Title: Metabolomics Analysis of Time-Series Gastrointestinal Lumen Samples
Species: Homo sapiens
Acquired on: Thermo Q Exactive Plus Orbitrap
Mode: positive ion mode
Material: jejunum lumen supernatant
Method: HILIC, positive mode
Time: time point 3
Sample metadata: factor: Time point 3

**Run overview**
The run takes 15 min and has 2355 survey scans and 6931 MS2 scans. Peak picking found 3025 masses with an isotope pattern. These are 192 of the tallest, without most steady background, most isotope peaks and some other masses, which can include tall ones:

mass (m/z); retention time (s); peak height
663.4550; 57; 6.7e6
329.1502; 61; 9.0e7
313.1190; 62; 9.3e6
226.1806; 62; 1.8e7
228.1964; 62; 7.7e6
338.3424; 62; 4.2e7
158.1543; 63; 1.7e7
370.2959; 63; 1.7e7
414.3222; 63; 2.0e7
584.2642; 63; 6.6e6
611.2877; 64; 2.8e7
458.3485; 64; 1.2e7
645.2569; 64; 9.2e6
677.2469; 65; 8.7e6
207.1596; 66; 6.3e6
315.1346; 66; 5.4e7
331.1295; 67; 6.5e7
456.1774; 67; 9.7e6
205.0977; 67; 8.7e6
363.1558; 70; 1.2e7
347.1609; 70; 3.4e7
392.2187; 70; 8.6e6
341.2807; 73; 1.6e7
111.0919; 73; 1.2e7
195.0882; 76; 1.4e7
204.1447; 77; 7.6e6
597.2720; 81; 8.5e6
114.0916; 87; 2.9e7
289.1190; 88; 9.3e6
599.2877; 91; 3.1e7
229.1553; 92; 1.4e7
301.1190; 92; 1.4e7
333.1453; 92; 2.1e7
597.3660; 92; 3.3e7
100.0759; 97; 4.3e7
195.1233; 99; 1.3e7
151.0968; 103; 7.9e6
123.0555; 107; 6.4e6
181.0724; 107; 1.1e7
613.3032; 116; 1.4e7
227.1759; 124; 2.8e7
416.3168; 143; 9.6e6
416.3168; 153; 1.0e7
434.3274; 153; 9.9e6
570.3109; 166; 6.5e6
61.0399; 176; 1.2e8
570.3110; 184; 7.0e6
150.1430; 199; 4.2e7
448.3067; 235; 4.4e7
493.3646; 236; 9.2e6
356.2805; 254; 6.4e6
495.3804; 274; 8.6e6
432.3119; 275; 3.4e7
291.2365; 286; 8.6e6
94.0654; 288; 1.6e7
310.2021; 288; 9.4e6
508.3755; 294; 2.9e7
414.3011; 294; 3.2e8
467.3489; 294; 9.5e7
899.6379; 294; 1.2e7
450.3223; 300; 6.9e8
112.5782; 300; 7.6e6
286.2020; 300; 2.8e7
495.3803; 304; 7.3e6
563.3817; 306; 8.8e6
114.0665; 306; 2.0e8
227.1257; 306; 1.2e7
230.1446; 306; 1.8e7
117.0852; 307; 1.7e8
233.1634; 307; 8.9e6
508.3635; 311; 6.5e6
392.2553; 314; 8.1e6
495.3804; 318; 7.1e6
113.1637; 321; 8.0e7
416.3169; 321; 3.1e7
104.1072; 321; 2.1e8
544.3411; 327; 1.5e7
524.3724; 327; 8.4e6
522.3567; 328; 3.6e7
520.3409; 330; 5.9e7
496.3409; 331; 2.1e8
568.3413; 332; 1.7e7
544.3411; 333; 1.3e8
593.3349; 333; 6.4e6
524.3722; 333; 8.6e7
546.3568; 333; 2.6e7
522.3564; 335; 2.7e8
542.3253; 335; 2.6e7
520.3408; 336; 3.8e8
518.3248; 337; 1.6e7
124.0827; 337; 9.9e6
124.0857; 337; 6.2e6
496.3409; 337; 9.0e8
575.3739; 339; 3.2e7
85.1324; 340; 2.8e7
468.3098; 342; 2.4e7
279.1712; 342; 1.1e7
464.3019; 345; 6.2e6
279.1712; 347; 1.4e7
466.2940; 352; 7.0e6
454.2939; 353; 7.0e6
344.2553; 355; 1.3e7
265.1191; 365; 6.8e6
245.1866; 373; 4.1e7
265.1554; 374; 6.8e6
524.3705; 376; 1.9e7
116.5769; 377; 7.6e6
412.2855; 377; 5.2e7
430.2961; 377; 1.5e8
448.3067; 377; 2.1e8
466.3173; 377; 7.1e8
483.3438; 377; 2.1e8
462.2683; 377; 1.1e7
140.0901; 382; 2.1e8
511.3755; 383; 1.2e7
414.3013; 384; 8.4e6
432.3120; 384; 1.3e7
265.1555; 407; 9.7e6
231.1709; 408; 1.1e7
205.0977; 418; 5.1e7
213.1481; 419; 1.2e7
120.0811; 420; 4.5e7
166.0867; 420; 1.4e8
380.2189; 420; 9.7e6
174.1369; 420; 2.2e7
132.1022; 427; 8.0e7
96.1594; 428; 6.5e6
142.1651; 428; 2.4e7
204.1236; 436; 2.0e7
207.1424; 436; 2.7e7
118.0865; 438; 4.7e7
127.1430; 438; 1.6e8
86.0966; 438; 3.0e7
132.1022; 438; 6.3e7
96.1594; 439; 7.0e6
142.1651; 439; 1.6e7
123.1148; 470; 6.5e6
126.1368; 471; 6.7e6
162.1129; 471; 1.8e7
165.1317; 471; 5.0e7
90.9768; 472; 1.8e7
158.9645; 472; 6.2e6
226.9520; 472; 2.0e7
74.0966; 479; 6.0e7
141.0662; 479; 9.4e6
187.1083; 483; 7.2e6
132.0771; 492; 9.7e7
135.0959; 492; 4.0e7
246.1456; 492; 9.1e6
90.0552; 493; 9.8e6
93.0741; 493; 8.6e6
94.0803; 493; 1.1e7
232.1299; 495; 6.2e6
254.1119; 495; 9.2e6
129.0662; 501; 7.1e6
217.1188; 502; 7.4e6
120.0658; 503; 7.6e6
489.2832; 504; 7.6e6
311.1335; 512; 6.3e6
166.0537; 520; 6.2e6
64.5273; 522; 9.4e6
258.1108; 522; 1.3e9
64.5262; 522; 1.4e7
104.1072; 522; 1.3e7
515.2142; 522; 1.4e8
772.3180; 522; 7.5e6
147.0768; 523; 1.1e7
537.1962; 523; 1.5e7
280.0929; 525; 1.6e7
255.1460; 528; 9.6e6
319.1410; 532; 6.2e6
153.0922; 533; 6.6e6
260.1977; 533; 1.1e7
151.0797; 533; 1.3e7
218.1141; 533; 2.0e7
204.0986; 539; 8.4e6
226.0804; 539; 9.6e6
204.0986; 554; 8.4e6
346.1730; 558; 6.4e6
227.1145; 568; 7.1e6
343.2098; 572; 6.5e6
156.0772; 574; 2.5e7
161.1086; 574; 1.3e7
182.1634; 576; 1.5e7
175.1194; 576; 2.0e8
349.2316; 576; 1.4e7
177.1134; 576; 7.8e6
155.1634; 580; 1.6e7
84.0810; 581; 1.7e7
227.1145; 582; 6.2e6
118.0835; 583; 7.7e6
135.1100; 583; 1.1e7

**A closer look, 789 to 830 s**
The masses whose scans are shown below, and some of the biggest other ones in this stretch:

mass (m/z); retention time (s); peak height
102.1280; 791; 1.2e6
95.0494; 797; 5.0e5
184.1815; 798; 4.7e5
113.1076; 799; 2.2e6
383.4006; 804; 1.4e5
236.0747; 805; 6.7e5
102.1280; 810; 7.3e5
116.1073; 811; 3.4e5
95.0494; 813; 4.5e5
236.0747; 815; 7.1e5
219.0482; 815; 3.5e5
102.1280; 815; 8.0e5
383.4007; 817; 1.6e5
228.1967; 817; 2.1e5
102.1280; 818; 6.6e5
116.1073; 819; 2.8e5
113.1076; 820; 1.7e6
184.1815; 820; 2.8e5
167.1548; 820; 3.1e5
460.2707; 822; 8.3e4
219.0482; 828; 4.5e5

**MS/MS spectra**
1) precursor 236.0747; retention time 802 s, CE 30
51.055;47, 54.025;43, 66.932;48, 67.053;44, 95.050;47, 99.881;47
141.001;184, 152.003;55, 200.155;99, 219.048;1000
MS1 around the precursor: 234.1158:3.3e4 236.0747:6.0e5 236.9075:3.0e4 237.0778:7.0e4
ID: Diphenylsulfone, O=S(=O)(c1ccccc1)c1ccccc1; C12H10O2S, [M+NH4]+. No standard was run. Confidence 0.93. Class: Benzene and substituted derivatives.
Candidates for C12H10O2S [M+NH4]+, with the chance of each: Diphenylsulfone, O=S(=O)(c1ccccc1)c1ccccc1, p=0.93; other, p=0.07
Peaks: 95.050 C6H7O+; 141.001 C6H5O2S+ from *S(=O)(=O)c1ccccc1; 219.048 C12H11O2S+ (NH3 lost)

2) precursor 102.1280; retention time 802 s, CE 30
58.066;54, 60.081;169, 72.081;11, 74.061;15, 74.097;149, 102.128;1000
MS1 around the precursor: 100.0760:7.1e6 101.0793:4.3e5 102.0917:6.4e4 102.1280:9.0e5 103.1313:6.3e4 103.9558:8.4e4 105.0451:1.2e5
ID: Ion formula C6H16N+; adduct and structure open. Confidence 1.00. Class: Organonitrogen compounds.
Peaks: 58.066 C3H8N+ (C3H8 lost); 60.081 C3H10N+ (C3H6 lost); 72.081 C4H10N+ (C2H6 lost); 74.097 C4H12N+ (C2H4 lost); 102.128 C6H16N+ precursor

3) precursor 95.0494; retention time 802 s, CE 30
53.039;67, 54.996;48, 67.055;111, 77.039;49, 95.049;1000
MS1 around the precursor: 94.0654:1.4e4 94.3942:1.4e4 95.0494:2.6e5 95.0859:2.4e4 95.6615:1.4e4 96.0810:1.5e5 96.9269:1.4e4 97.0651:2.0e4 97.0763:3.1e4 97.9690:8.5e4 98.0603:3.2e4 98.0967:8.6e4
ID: Ion formula C6H7O+; adduct and structure open. Confidence 0.99.
Candidates for C6H6O [M+H]+, with the chance of each: hex-5-en-3-yn-2-one, C=CC#CC(C)=O, p=0.06; Benzene oxide, C1=CC2OC2C=C1, p=0.05; hex-2-en-4-ynal, CC#CC=CC=O, p=0.04; cyclohexa-2,5-dien-1-one, O=C1C=CCC=C1, p=0.04; other, p=0.81
Peaks: 53.039 C4H5+ (C2H2O lost); 67.055 C5H7+ (CO lost); 77.039 C6H5+ (H2O lost); 95.049 C6H7O+ precursor

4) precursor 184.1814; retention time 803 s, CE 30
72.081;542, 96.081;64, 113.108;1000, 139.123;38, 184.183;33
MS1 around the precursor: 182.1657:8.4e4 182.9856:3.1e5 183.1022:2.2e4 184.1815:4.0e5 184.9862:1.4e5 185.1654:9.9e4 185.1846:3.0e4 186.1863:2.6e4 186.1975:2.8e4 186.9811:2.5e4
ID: Ion formula C10H22N3+; adduct and structure open. Confidence 1.00.
Peaks: 72.081 C4H10N+; 96.081 C6H10N+ (C4H12N2 lost); 113.108 C6H13N2+ (C4H9N lost); 184.183 C10H22N3+ precursor

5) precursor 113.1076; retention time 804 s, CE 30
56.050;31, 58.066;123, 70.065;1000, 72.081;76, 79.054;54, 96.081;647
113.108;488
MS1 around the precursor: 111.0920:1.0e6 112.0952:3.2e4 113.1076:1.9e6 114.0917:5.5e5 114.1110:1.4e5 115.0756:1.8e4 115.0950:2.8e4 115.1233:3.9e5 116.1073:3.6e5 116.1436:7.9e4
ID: Ion formula C6H13N2+; adduct and structure open. Confidence 1.00.
Peaks: 58.066 C3H8N+ (C3H5N lost); 70.065 C4H8N+ (C2H5N lost); 72.081 C4H10N+ (C2H3N lost); 96.081 C6H10N+ (NH3 lost); 113.108 C6H13N2+ precursor

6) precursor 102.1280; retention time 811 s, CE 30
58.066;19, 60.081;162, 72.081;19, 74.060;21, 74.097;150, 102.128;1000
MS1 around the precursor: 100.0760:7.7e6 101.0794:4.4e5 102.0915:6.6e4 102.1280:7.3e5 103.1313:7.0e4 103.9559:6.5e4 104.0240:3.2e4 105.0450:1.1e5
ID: Ion formula C6H16N+; adduct and structure open. Confidence 1.00. Class: Organonitrogen compounds.
Peaks: 58.066 C3H8N+ (C3H8 lost); 60.081 C3H10N+ (C3H6 lost); 72.081 C4H10N+ (C2H6 lost); 74.097 C4H12N+ (C2H4 lost); 102.128 C6H16N+ precursor

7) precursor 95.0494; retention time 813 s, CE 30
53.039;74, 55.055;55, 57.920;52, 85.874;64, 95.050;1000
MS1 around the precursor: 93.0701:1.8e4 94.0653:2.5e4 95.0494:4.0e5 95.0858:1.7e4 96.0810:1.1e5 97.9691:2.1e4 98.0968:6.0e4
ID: Ion formula C6H7O+; adduct and structure open. Confidence 0.93.
Candidates for C6H6O [M+H]+, with the chance of each: 3-oxatetracyclo[3.2.0.02,7.04,6]heptane, O1C2C3C2C2C1C32, p=0.06; hex-1-en-3-yn-1-one, CCC#CC=C=O, p=0.06; 2-ethyl-4,5-didehydrofuran, CCc1cc#co1, p=0.05; other, p=0.83
Peaks: 53.039 C4H5+ (C2H2O lost); 95.050 C6H7O+ precursor

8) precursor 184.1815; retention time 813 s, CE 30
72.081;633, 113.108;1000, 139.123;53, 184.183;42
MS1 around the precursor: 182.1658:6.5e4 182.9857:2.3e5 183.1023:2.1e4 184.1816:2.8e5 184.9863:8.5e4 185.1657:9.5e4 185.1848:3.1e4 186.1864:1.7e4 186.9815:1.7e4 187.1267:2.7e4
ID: Ion formula C10H22N3+; adduct and structure open. Confidence 1.00.
Peaks: 72.081 C4H10N+; 113.108 C6H13N2+ (C4H9N lost); 139.123 C8H15N2+ (C2H7N lost); 184.183 C10H22N3+ precursor

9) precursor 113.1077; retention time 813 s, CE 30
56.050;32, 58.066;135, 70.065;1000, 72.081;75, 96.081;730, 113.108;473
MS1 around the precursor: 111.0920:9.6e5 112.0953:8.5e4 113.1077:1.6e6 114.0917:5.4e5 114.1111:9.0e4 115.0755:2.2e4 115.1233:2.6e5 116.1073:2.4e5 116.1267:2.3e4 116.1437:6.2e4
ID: Ion formula C6H13N2+; adduct and structure open. Confidence 1.00.
Peaks: 58.066 C3H8N+ (C3H5N lost); 70.065 C4H8N+ (C2H5N lost); 72.081 C4H10N+ (C2H3N lost); 96.081 C6H10N+ (NH3 lost); 113.108 C6H13N2+ precursor

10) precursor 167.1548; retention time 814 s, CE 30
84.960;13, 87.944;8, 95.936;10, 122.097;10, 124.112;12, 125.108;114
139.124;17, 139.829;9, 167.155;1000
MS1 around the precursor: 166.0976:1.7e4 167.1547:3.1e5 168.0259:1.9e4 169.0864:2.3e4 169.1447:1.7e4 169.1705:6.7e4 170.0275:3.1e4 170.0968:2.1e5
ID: Ion formula C10H19N2+; adduct and structure open. Confidence 0.99.
Peaks: 122.097 C8H12N+ (C2H7N lost); 124.112 C8H14N+ (C2H5N lost); 125.108 C7H13N2+ (C3H6 lost); 139.124 C8H15N2+ (C2H4 lost); 167.155 C10H19N2+ precursor

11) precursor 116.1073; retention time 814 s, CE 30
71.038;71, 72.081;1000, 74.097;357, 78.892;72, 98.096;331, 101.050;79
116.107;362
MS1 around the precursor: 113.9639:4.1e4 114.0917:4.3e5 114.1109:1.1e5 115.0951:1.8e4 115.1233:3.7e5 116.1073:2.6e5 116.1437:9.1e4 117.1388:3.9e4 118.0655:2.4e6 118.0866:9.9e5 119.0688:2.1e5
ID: Ion formula C6H14NO+; adduct and structure open. Confidence 1.00.
Peaks: 72.081 C4H10N+ (C2H4O lost); 74.097 C4H12N+ (C2H2O lost); 98.096 C6H12N+ (H2O lost); 116.107 C6H14NO+ precursor

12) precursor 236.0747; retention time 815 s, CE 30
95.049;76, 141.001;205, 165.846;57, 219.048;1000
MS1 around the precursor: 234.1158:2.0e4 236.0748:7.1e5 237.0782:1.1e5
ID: Diphenylsulfone, O=S(=O)(c1ccccc1)c1ccccc1; C12H10O2S, [M+NH4]+. No standard was run. Confidence 0.95. Class: Benzene and substituted derivatives.
Candidates for C12H10O2S [M+NH4]+, with the chance of each: Diphenylsulfone, O=S(=O)(c1ccccc1)c1ccccc1, p=0.95; other, p=0.05
Peaks: 95.049 C6H7O+; 141.001 C6H5O2S+ from *S(=O)(=O)c1ccccc1; 219.048 C12H11O2S+ (NH3 lost)

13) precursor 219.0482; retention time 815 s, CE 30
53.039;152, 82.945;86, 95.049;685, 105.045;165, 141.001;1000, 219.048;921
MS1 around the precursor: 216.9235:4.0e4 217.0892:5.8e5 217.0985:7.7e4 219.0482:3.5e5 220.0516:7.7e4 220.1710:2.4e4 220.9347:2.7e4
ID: Ion C12H11O2S+, likely [M+H]+ of C12H10O2S; structure open. Confidence 1.00. Class: Benzene and substituted derivatives.
Candidates for C12H10O2S [M+H]+, with the chance of each: Diphenylsulfone, O=S(=O)(c1ccccc1)c1ccccc1, p=0.47; other, p=0.53
Peaks: 53.039 C4H5+; 95.049 C6H7O+; 141.001 C6H5O2S+ (C6H6 lost); 219.048 C12H11O2S+ precursor

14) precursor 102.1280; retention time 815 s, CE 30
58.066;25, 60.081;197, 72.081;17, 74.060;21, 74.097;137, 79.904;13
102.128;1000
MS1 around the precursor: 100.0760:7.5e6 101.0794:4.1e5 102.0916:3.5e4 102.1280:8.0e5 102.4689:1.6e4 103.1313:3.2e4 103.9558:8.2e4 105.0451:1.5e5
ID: Ion formula C6H16N+; adduct and structure open. Confidence 1.00. Class: Organonitrogen compounds.
Peaks: 58.066 C3H8N+ (C3H8 lost); 60.081 C3H10N+ (C3H6 lost); 72.081 C4H10N+ (C2H6 lost); 74.097 C4H12N+ (C2H4 lost); 102.128 C6H16N+ precursor

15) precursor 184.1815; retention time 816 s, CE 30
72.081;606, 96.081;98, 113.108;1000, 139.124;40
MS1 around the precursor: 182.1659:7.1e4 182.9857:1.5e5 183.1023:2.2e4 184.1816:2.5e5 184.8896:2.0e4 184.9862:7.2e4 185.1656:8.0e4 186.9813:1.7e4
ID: Ion formula C10H22N3+; adduct and structure open. Confidence 1.00.
Peaks: 72.081 C4H10N+; 96.081 C6H10N+ (C4H12N2 lost); 113.108 C6H13N2+ (C4H9N lost); 139.124 C8H15N2+ (C2H7N lost)

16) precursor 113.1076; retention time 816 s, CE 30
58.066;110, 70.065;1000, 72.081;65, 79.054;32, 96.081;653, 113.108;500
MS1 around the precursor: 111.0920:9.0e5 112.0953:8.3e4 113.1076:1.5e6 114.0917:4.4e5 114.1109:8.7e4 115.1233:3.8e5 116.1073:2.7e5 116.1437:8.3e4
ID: Ion formula C6H13N2+; adduct and structure open. Confidence 1.00.
Peaks: 58.066 C3H8N+ (C3H5N lost); 70.065 C4H8N+ (C2H5N lost); 72.081 C4H10N+ (C2H3N lost); 96.081 C6H10N+ (NH3 lost); 113.108 C6H13N2+ precursor

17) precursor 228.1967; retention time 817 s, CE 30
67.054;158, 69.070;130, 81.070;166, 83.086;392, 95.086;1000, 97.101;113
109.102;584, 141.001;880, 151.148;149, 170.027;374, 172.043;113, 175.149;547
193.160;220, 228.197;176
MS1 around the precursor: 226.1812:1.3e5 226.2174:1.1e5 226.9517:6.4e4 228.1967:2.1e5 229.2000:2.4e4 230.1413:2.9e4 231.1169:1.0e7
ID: Ion formula C13H26NO2+; adduct and structure open. Confidence 1.00.
Peaks: 67.054 C5H7+; 69.070 C5H9+; 81.070 C6H9+; 83.086 C6H11+; 95.086 C7H11+; 97.101 C7H13+; 109.102 C8H13+; 151.148 C11H19+ (C2H7NO2 lost); 175.149 C13H19+ (2 H2O + NH3 lost); 228.197 C13H26NO2+ precursor

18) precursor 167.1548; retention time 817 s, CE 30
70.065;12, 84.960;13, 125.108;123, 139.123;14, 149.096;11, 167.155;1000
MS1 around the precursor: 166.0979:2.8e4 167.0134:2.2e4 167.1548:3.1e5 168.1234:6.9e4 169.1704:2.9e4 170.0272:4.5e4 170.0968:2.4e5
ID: Ion formula C10H19N2+; adduct and structure open. Confidence 1.00.
Peaks: 70.065 C4H8N+ (C6H11N lost); 125.108 C7H13N2+ (C3H6 lost); 139.123 C8H15N2+ (C2H4 lost); 167.155 C10H19N2+ precursor

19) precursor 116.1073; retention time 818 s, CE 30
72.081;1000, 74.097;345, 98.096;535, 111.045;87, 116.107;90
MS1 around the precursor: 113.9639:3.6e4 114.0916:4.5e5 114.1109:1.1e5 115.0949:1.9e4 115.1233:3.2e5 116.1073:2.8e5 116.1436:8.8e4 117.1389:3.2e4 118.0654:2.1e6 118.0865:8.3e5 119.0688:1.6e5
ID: Ion formula C6H14NO+; adduct and structure open. Confidence 1.00.
Peaks: 72.081 C4H10N+ (C2H4O lost); 74.097 C4H12N+ (C2H2O lost); 98.096 C6H12N+ (H2O lost); 116.107 C6H14NO+ precursor

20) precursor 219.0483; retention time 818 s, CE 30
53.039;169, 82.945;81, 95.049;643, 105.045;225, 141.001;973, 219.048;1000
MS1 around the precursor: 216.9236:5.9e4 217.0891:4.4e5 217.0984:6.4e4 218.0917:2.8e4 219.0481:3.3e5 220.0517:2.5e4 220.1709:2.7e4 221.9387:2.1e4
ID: Ion C12H11O2S+, likely [M+H]+ of C12H10O2S; structure open. Confidence 1.00. Class: Benzene and substituted derivatives.
Candidates for C12H10O2S [M+H]+, with the chance of each: Diphenylsulfone, O=S(=O)(c1ccccc1)c1ccccc1, p=0.47; other, p=0.53
Peaks: 53.039 C4H5+; 95.049 C6H7O+; 141.001 C6H5O2S+ (C6H6 lost); 219.048 C12H11O2S+ precursor

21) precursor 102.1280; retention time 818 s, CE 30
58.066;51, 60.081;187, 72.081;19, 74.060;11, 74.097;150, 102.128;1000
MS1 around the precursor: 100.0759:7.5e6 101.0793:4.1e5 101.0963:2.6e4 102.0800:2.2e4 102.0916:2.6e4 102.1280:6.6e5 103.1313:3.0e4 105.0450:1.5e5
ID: Ion formula C6H16N+; adduct and structure open. Confidence 1.00. Class: Organonitrogen compounds.
Peaks: 58.066 C3H8N+ (C3H8 lost); 60.081 C3H10N+ (C3H6 lost); 72.081 C4H10N+ (C2H6 lost); 74.097 C4H12N+ (C2H4 lost); 102.128 C6H16N+ precursor

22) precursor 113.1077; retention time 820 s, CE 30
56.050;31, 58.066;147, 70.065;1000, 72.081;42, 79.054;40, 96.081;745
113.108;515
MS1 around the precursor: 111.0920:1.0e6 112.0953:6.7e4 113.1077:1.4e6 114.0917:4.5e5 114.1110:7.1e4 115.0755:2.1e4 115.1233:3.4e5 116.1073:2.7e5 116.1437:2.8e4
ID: Ion formula C6H13N2+; adduct and structure open. Confidence 1.00.
Peaks: 58.066 C3H8N+ (C3H5N lost); 70.065 C4H8N+ (C2H5N lost); 72.081 C4H10N+ (C2H3N lost); 96.081 C6H10N+ (NH3 lost); 113.108 C6H13N2+ precursor

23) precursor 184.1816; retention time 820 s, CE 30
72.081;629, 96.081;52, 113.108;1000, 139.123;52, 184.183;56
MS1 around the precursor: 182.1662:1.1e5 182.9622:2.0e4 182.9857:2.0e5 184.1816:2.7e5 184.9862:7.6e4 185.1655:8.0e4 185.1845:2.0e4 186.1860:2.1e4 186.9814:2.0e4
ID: Ion formula C10H22N3+; adduct and structure open. Confidence 1.00.
Peaks: 72.081 C4H10N+; 96.081 C6H10N+ (C4H12N2 lost); 113.108 C6H13N2+ (C4H9N lost); 139.123 C8H15N2+ (C2H7N lost); 184.183 C10H22N3+ precursor

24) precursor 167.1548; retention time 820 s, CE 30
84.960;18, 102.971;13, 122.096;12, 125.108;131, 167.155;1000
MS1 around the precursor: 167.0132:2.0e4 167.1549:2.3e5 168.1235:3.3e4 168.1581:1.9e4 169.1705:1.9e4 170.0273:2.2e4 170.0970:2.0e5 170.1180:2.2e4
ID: Ion formula C10H19N2+; adduct and structure open. Confidence 0.99.
Peaks: 122.096 C8H12N+ (C2H7N lost); 125.108 C7H13N2+ (C3H6 lost); 167.155 C10H19N2+ precursor

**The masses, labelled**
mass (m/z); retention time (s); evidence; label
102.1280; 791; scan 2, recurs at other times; C6H16N+ (perhaps background, or a peak's tail)
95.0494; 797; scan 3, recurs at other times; C6H7O+ (perhaps background, or a peak's tail)
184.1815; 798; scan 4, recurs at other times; C10H22N3+ (perhaps background, or a peak's tail)
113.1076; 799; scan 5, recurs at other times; C6H13N2+ (perhaps background, or a peak's tail)
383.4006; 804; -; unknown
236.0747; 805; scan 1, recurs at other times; Diphenylsulfone, C12H10O2S [M+NH4]+, usually a lab contaminant (perhaps background, or a peak's tail)
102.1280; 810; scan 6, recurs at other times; C6H16N+ (perhaps background, or a peak's tail)
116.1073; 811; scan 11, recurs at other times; C6H14NO+ (perhaps background, or a peak's tail)
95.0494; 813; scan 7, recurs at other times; C6H7O+ (perhaps background, or a peak's tail)
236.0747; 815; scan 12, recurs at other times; Diphenylsulfone, C12H10O2S [M+NH4]+, usually a lab contaminant (perhaps background, or a peak's tail)
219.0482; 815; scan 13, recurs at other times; probably C12H10O2S [M+H]+ (perhaps background, or a peak's tail)
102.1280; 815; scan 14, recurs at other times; C6H16N+ (perhaps background, or a peak's tail)
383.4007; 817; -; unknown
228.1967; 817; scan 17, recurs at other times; C13H26NO2+ (perhaps background, or a peak's tail)
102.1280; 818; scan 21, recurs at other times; C6H16N+ (perhaps background, or a peak's tail)
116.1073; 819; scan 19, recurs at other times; C6H14NO+ (perhaps background, or a peak's tail)
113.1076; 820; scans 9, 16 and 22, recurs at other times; C6H13N2+ (perhaps background, or a peak's tail)
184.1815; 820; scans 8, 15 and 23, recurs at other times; C10H22N3+ (perhaps background, or a peak's tail)
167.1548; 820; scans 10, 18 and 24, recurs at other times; C10H19N2+ (perhaps background, or a peak's tail)
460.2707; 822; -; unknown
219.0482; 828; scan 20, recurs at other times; probably C12H10O2S [M+H]+ (perhaps background, or a peak's tail)